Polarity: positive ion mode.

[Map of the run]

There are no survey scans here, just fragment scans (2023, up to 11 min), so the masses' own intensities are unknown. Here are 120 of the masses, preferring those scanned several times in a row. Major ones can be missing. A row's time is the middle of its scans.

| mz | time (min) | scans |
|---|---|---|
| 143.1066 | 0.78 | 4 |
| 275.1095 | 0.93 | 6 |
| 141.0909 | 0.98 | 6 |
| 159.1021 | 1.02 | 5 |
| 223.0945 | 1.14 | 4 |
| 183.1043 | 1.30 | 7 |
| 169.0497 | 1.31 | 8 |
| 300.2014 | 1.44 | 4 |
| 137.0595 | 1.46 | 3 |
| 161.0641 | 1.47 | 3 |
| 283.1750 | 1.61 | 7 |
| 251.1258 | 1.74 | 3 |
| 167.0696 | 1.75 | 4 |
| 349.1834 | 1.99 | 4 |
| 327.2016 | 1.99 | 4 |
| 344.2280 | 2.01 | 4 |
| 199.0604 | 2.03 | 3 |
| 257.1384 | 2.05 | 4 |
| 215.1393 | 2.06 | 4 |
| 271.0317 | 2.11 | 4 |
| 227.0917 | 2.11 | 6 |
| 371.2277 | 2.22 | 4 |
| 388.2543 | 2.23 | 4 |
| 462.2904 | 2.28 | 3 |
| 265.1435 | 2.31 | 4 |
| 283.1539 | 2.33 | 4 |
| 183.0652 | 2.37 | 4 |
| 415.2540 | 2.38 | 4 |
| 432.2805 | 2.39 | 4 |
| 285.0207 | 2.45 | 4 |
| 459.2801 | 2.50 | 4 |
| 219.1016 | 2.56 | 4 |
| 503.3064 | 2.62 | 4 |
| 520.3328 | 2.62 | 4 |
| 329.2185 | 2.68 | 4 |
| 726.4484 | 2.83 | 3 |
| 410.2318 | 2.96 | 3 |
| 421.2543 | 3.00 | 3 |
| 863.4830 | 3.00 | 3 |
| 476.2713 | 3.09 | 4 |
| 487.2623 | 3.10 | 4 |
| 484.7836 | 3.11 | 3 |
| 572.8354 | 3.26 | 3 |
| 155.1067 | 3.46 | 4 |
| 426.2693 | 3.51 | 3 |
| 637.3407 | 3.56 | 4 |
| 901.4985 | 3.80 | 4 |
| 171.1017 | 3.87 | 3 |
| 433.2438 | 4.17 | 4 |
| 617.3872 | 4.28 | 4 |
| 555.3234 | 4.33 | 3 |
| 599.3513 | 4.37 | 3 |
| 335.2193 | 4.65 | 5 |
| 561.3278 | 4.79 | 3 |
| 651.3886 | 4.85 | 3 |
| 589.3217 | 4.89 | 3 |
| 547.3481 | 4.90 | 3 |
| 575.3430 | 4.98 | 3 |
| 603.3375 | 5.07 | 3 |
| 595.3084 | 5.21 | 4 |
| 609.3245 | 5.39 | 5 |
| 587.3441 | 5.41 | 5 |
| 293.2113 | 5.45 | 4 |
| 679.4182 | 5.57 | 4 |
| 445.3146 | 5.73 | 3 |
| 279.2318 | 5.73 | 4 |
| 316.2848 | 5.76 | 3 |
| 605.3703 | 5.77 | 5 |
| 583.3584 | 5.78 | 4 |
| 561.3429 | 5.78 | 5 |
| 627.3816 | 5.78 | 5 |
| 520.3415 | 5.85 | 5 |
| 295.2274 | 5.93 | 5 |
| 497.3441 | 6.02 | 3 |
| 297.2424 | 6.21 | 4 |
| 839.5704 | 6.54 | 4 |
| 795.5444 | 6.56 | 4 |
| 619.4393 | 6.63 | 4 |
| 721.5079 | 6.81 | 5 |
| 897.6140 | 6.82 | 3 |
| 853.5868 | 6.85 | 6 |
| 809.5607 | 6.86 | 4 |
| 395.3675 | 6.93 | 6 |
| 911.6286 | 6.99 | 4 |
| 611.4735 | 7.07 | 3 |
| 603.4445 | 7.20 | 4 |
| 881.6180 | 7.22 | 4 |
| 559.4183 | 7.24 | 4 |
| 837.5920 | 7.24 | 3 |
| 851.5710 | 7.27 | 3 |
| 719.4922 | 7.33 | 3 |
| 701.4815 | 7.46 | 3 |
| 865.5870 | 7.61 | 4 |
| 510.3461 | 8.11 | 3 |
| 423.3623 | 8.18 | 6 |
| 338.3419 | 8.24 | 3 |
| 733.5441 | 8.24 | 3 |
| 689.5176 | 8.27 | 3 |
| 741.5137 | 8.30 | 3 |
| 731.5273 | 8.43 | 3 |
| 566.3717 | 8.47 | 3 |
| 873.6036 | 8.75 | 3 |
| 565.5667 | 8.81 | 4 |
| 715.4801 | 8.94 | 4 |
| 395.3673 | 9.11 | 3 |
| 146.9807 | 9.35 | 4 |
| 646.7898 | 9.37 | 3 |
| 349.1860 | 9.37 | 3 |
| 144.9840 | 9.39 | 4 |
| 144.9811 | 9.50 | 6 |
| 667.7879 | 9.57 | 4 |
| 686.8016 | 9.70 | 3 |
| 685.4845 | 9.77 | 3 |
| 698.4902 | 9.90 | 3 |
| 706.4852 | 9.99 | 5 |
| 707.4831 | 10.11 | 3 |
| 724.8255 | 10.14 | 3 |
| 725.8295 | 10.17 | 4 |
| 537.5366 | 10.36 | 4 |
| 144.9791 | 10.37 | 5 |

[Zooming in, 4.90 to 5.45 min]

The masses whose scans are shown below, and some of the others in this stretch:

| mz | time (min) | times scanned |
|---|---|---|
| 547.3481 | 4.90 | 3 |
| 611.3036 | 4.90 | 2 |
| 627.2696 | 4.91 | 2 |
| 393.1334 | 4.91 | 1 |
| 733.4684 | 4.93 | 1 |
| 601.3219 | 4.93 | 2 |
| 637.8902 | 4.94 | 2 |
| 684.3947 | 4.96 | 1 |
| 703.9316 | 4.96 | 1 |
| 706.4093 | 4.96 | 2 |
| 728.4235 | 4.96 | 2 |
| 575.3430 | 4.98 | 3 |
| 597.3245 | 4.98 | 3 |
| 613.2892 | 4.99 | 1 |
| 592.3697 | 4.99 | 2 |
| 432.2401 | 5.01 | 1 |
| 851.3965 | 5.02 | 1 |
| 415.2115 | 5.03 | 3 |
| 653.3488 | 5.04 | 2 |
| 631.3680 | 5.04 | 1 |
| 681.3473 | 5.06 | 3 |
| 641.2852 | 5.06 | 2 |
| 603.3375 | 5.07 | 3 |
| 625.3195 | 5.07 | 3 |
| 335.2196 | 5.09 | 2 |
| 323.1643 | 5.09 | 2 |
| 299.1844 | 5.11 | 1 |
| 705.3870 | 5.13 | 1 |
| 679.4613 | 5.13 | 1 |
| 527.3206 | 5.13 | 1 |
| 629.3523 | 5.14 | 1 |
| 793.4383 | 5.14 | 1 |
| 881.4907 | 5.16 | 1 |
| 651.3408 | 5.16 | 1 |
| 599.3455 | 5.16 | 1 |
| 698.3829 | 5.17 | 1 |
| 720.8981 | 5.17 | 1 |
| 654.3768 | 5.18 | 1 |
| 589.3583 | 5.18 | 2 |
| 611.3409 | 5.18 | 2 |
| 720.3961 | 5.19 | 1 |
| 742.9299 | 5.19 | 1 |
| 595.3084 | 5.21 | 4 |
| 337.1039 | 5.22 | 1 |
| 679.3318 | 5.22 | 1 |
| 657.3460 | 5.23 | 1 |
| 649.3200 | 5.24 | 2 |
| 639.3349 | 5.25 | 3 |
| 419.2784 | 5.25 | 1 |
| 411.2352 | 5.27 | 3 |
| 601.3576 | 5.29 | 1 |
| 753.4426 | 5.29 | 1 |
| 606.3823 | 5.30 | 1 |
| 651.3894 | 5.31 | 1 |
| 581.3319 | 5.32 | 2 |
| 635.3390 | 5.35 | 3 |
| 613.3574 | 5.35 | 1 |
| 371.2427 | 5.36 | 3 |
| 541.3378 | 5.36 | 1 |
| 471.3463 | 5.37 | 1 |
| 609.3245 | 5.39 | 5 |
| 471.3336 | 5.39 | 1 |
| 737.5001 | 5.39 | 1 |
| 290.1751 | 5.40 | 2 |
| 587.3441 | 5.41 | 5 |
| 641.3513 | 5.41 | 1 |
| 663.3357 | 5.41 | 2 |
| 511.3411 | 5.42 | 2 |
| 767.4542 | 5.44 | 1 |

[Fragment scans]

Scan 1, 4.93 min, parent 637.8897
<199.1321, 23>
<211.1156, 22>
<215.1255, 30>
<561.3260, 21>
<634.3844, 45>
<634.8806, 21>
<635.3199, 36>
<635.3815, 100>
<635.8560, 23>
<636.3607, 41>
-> Formula: undetermined. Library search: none.

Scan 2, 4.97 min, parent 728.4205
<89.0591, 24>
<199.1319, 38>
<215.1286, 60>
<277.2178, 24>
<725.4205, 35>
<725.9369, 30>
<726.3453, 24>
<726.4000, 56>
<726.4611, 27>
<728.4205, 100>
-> By mass alone: 89.0591 C4H9O2+. Often a marker: 89.0591 (polyethylene glycol unit); isomers are possible. Formula: undetermined. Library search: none.

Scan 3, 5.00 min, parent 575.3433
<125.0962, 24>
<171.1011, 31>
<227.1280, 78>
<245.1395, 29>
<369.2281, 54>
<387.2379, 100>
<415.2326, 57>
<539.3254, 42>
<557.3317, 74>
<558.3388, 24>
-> Best ion formula, uncertain: C29H51O11+.
Peaks: 125.0962 C8H13O+ | 171.1011 C9H15O3+ | 227.1280 C12H19O4+ | 369.2281 C20H33O6+ | 387.2379 C20H35O7+ | 415.2326 C21H35O8+ | 557.3317 C29H49O10+ (loss of H2O) | 558.3388 C29H50O10+•

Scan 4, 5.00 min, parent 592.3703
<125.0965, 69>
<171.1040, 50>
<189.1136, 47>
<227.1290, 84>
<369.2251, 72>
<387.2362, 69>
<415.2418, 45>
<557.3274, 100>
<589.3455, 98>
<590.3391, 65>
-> Composition C29H54NO11+; not identified further. This scan alone may not settle the call.

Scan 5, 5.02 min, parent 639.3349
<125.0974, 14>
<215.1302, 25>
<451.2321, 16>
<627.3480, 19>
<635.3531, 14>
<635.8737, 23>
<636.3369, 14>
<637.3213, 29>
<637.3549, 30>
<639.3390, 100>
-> Formula: undetermined. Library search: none.

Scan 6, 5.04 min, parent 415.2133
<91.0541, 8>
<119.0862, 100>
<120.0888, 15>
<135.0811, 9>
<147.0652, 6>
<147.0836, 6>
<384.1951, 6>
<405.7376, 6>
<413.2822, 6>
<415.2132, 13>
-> Composition C24H31O6+; not identified further. This scan alone may not settle the call.
Peaks: 91.0541 C7H7+ | 119.0862 C9H11+ | 135.0811 C9H11O+ | 147.0652 C6H11O4+ | 415.2132 C24H31O6+ (precursor)

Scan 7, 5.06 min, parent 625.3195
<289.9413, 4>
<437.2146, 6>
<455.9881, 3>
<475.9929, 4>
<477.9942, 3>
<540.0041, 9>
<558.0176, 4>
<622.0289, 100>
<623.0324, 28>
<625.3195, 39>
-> Best ion formula, uncertain: C30H50NaO12+. This ion alone may not settle the call. Some main peaks are unassigned, so the spectrum may be mixed.

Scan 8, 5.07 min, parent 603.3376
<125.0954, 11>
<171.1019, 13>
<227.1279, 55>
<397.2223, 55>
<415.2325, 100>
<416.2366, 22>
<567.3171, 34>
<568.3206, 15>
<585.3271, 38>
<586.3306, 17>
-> Best ion formula, uncertain: C30H51O12+.
Peaks: 125.0954 C8H13O+ | 171.1019 C9H15O3+ | 227.1279 C12H19O4+ | 397.2223 C21H33O7+ | 415.2325 C21H35O8+ | 567.3171 C30H47O10+ (loss of 2 H2O) | 585.3271 C30H49O11+ (loss of H2O)

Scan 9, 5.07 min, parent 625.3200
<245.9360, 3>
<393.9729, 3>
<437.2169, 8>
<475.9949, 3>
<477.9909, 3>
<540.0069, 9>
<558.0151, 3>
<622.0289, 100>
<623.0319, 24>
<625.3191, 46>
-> Best ion formula, uncertain: C30H50NaO12+. This ion alone may not settle the call. Some main peaks are unassigned, so the spectrum may be mixed.

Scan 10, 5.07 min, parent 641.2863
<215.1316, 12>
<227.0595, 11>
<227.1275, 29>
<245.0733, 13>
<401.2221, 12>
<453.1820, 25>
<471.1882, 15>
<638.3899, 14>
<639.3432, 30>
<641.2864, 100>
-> Formula: undetermined. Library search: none.

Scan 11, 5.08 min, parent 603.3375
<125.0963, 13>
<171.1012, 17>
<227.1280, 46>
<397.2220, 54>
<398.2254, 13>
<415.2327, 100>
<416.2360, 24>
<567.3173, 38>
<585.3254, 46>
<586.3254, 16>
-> Best ion formula, uncertain: C30H51O12+.
Peaks: 125.0963 C8H13O+ | 171.1012 C9H15O3+ | 227.1280 C12H19O4+ | 397.2220 C21H33O7+ | 415.2327 C21H35O8+ | 567.3173 C30H47O10+ (loss of 2 H2O) | 585.3254 C30H49O11+ (loss of H2O)

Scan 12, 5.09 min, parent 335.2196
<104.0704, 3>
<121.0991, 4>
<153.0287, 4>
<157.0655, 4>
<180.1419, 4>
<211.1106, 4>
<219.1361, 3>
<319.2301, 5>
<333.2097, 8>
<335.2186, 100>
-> Best ion formula, uncertain: C18H32NaO4+. This scan alone may not settle the call.

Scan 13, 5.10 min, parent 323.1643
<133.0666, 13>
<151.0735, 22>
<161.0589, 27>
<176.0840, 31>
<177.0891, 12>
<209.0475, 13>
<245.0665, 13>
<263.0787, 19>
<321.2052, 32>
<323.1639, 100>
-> Best ion formula, uncertain: C21H23O3+. This scan alone may not settle the call.

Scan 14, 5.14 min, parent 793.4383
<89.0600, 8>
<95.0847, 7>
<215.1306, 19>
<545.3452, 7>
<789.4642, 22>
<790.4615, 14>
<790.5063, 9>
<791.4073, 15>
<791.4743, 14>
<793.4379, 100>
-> By mass alone: 95.0847 C7H11+, 89.0600 C4H9O2+. Often a marker: 89.0600 (polyethylene glycol unit); isomers are possible. Formula: undetermined. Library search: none.

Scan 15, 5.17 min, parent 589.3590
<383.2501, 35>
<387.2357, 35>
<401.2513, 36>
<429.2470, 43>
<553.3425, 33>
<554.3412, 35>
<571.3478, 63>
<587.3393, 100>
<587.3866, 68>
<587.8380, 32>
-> Mass differences fit H2O to 571.3478. Formula: undetermined. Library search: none.

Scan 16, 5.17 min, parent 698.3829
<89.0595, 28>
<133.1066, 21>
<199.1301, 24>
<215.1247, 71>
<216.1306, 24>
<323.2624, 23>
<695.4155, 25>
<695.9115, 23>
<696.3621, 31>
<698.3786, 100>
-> By mass alone: 89.0595 C4H9O2+. Often a marker: 89.0595 (polyethylene glycol unit); isomers are possible. Formula: undetermined. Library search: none.

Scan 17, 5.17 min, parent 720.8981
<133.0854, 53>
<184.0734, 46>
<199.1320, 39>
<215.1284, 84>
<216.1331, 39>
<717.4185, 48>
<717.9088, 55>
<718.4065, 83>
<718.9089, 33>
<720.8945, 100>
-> Formula: undetermined. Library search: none.

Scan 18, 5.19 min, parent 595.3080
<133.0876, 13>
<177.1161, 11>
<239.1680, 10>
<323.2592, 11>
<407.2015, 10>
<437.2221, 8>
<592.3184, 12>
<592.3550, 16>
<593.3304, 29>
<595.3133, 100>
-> Best ion formula, uncertain: C30H44N4NaO7+. This ion alone may not settle the call.
Peaks: 323.2592 C20H35O3+ | 437.2221 C29H29N2O2+ | 595.3133 C30H44N4NaO7+ (precursor)

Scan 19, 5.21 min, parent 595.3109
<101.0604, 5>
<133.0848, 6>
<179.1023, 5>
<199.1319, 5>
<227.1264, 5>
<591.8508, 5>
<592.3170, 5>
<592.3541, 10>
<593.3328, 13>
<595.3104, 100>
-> Best ion formula, uncertain: C30H44N4NaO7+. This ion alone may not settle the call.
Peaks: 101.0604 C5H9O2+ | 179.1023 C6H15N2O4+ | 199.1319 C11H19O3+ | 227.1264 C11H16N4Na+ | 595.3104 C30H44N4NaO7+ (precursor)

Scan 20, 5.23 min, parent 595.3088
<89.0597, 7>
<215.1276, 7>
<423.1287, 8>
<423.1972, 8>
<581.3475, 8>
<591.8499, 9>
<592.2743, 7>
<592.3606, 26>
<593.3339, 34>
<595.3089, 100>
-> Best ion formula, uncertain: C30H44N4NaO7+. This ion alone may not settle the call.

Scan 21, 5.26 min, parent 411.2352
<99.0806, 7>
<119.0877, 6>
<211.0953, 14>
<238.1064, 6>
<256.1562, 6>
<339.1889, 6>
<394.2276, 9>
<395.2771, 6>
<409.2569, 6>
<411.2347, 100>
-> Composition C20H36NaO7+; not identified further. This ion alone may not settle the call.

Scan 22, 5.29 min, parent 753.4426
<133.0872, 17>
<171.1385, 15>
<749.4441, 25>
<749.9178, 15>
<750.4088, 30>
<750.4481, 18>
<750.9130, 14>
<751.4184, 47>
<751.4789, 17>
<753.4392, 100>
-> By mass alone: 171.1385 C10H19O2+. Formula: undetermined. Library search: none.

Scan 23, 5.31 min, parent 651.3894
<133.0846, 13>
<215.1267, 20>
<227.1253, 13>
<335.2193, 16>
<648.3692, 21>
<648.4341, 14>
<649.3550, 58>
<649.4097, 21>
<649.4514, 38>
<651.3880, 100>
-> Formula: undetermined. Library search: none.

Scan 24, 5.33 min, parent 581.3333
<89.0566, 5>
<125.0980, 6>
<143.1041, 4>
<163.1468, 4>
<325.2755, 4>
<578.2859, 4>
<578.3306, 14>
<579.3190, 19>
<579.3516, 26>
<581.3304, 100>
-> Formula: undetermined. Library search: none.

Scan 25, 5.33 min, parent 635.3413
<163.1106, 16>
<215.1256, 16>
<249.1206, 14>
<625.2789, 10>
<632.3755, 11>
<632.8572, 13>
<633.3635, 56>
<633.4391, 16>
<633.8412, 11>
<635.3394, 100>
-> Formula: undetermined. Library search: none.

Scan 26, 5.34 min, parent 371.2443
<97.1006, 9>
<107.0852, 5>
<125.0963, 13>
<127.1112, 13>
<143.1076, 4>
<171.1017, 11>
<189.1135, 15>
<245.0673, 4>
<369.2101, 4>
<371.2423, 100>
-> Best ion formula, uncertain: C20H35O6+. This scan alone may not settle the call.

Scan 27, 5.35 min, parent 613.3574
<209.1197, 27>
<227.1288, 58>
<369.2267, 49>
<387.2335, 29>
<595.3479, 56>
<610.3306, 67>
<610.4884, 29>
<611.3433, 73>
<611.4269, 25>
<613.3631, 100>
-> Mass differences fit H2O to 595.3479. Candidate ion formulas, none certain: C31H50N4NaO7+, score 0.13. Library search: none.

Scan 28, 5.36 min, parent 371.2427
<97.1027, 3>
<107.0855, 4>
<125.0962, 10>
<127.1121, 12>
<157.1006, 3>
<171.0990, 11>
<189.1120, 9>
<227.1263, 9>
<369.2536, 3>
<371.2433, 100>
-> Best ion formula, uncertain: C20H35O6+.

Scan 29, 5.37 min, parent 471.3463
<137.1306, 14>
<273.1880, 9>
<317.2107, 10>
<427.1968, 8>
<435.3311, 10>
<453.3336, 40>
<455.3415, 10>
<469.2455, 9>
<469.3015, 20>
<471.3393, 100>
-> Formula: undetermined. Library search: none.

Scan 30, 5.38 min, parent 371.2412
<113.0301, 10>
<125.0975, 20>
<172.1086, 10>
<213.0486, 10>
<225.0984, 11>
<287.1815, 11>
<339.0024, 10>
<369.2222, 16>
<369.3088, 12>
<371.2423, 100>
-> Best ion formula, uncertain: C20H35O6+. This scan alone may not settle the call.

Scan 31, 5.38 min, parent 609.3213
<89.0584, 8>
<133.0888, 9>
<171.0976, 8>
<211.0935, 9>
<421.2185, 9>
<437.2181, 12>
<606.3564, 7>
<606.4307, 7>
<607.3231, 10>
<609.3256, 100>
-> Best ion formula, uncertain: C30H50NaO11+. This ion alone may not settle the call.

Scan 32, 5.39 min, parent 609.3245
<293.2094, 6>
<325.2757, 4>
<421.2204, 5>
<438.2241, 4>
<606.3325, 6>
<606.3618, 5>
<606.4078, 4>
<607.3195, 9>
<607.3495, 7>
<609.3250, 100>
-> Best ion formula, uncertain: C30H50NaO11+. This ion alone may not settle the call.

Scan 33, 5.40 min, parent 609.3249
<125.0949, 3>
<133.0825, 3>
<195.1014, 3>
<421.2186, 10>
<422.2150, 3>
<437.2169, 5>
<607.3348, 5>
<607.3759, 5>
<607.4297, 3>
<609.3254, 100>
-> Best ion formula, uncertain: C30H50NaO11+. This ion alone may not settle the call.

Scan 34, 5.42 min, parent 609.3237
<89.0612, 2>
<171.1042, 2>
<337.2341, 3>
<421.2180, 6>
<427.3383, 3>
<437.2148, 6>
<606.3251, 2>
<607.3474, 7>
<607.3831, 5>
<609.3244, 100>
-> Best ion formula, uncertain: C30H50NaO11+. This ion alone may not settle the call.

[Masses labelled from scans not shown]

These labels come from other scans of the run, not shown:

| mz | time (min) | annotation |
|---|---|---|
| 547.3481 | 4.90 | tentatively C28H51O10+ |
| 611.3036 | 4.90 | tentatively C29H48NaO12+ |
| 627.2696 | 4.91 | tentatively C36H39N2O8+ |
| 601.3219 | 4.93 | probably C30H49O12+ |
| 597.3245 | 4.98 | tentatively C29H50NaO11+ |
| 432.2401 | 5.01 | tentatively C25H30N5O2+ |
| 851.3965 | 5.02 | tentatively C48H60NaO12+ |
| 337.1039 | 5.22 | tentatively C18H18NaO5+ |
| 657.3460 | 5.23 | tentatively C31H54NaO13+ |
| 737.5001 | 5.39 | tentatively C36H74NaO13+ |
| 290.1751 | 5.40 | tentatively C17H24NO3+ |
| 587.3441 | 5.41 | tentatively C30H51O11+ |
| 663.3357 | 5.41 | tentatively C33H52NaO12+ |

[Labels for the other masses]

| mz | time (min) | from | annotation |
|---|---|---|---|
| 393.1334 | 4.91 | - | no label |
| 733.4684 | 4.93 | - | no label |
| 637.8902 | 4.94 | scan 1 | no label |
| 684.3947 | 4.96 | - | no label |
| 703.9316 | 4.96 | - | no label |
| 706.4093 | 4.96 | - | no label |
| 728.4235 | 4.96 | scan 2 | no label |
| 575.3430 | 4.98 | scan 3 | tentatively C29H51O11+ |
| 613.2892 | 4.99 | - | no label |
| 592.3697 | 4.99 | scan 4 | probably C29H54NO11+ |
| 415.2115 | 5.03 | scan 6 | probably C24H31O6+ |
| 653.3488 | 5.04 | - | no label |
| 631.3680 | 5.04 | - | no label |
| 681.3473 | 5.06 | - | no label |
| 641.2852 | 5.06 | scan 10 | no label |
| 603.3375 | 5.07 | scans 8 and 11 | tentatively C30H51O12+ |
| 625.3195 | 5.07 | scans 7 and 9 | tentatively C30H50NaO12+ (the spectrum may be mixed) |
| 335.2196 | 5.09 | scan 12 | tentatively C18H32NaO4+ |
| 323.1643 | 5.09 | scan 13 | tentatively C21H23O3+ |
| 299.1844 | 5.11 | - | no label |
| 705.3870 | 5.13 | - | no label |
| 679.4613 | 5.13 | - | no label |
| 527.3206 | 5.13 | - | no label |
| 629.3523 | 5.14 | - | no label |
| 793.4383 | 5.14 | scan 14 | no label |
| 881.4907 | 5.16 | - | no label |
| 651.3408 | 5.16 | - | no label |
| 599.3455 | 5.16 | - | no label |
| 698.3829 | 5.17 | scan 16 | no label |
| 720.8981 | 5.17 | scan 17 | no label |
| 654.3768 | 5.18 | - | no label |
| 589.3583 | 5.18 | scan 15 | no label |
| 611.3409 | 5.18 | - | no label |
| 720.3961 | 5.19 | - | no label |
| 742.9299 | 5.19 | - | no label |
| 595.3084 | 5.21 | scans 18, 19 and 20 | tentatively C30H44N4NaO7+ |
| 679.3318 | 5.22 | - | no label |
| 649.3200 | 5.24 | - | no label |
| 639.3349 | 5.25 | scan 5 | no label |
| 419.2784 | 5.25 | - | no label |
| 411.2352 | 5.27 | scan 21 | probably C20H36NaO7+ |
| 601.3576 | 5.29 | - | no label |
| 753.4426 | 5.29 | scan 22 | no label |
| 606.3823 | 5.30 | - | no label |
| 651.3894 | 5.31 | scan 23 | no label |
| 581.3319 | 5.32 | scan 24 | no label |
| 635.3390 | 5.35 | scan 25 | no label |
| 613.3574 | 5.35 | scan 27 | no label |
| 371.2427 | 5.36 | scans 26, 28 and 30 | tentatively C20H35O6+ |
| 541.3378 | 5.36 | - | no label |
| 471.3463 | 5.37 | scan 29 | no label |
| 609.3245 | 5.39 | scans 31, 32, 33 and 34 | tentatively C30H50NaO11+ |
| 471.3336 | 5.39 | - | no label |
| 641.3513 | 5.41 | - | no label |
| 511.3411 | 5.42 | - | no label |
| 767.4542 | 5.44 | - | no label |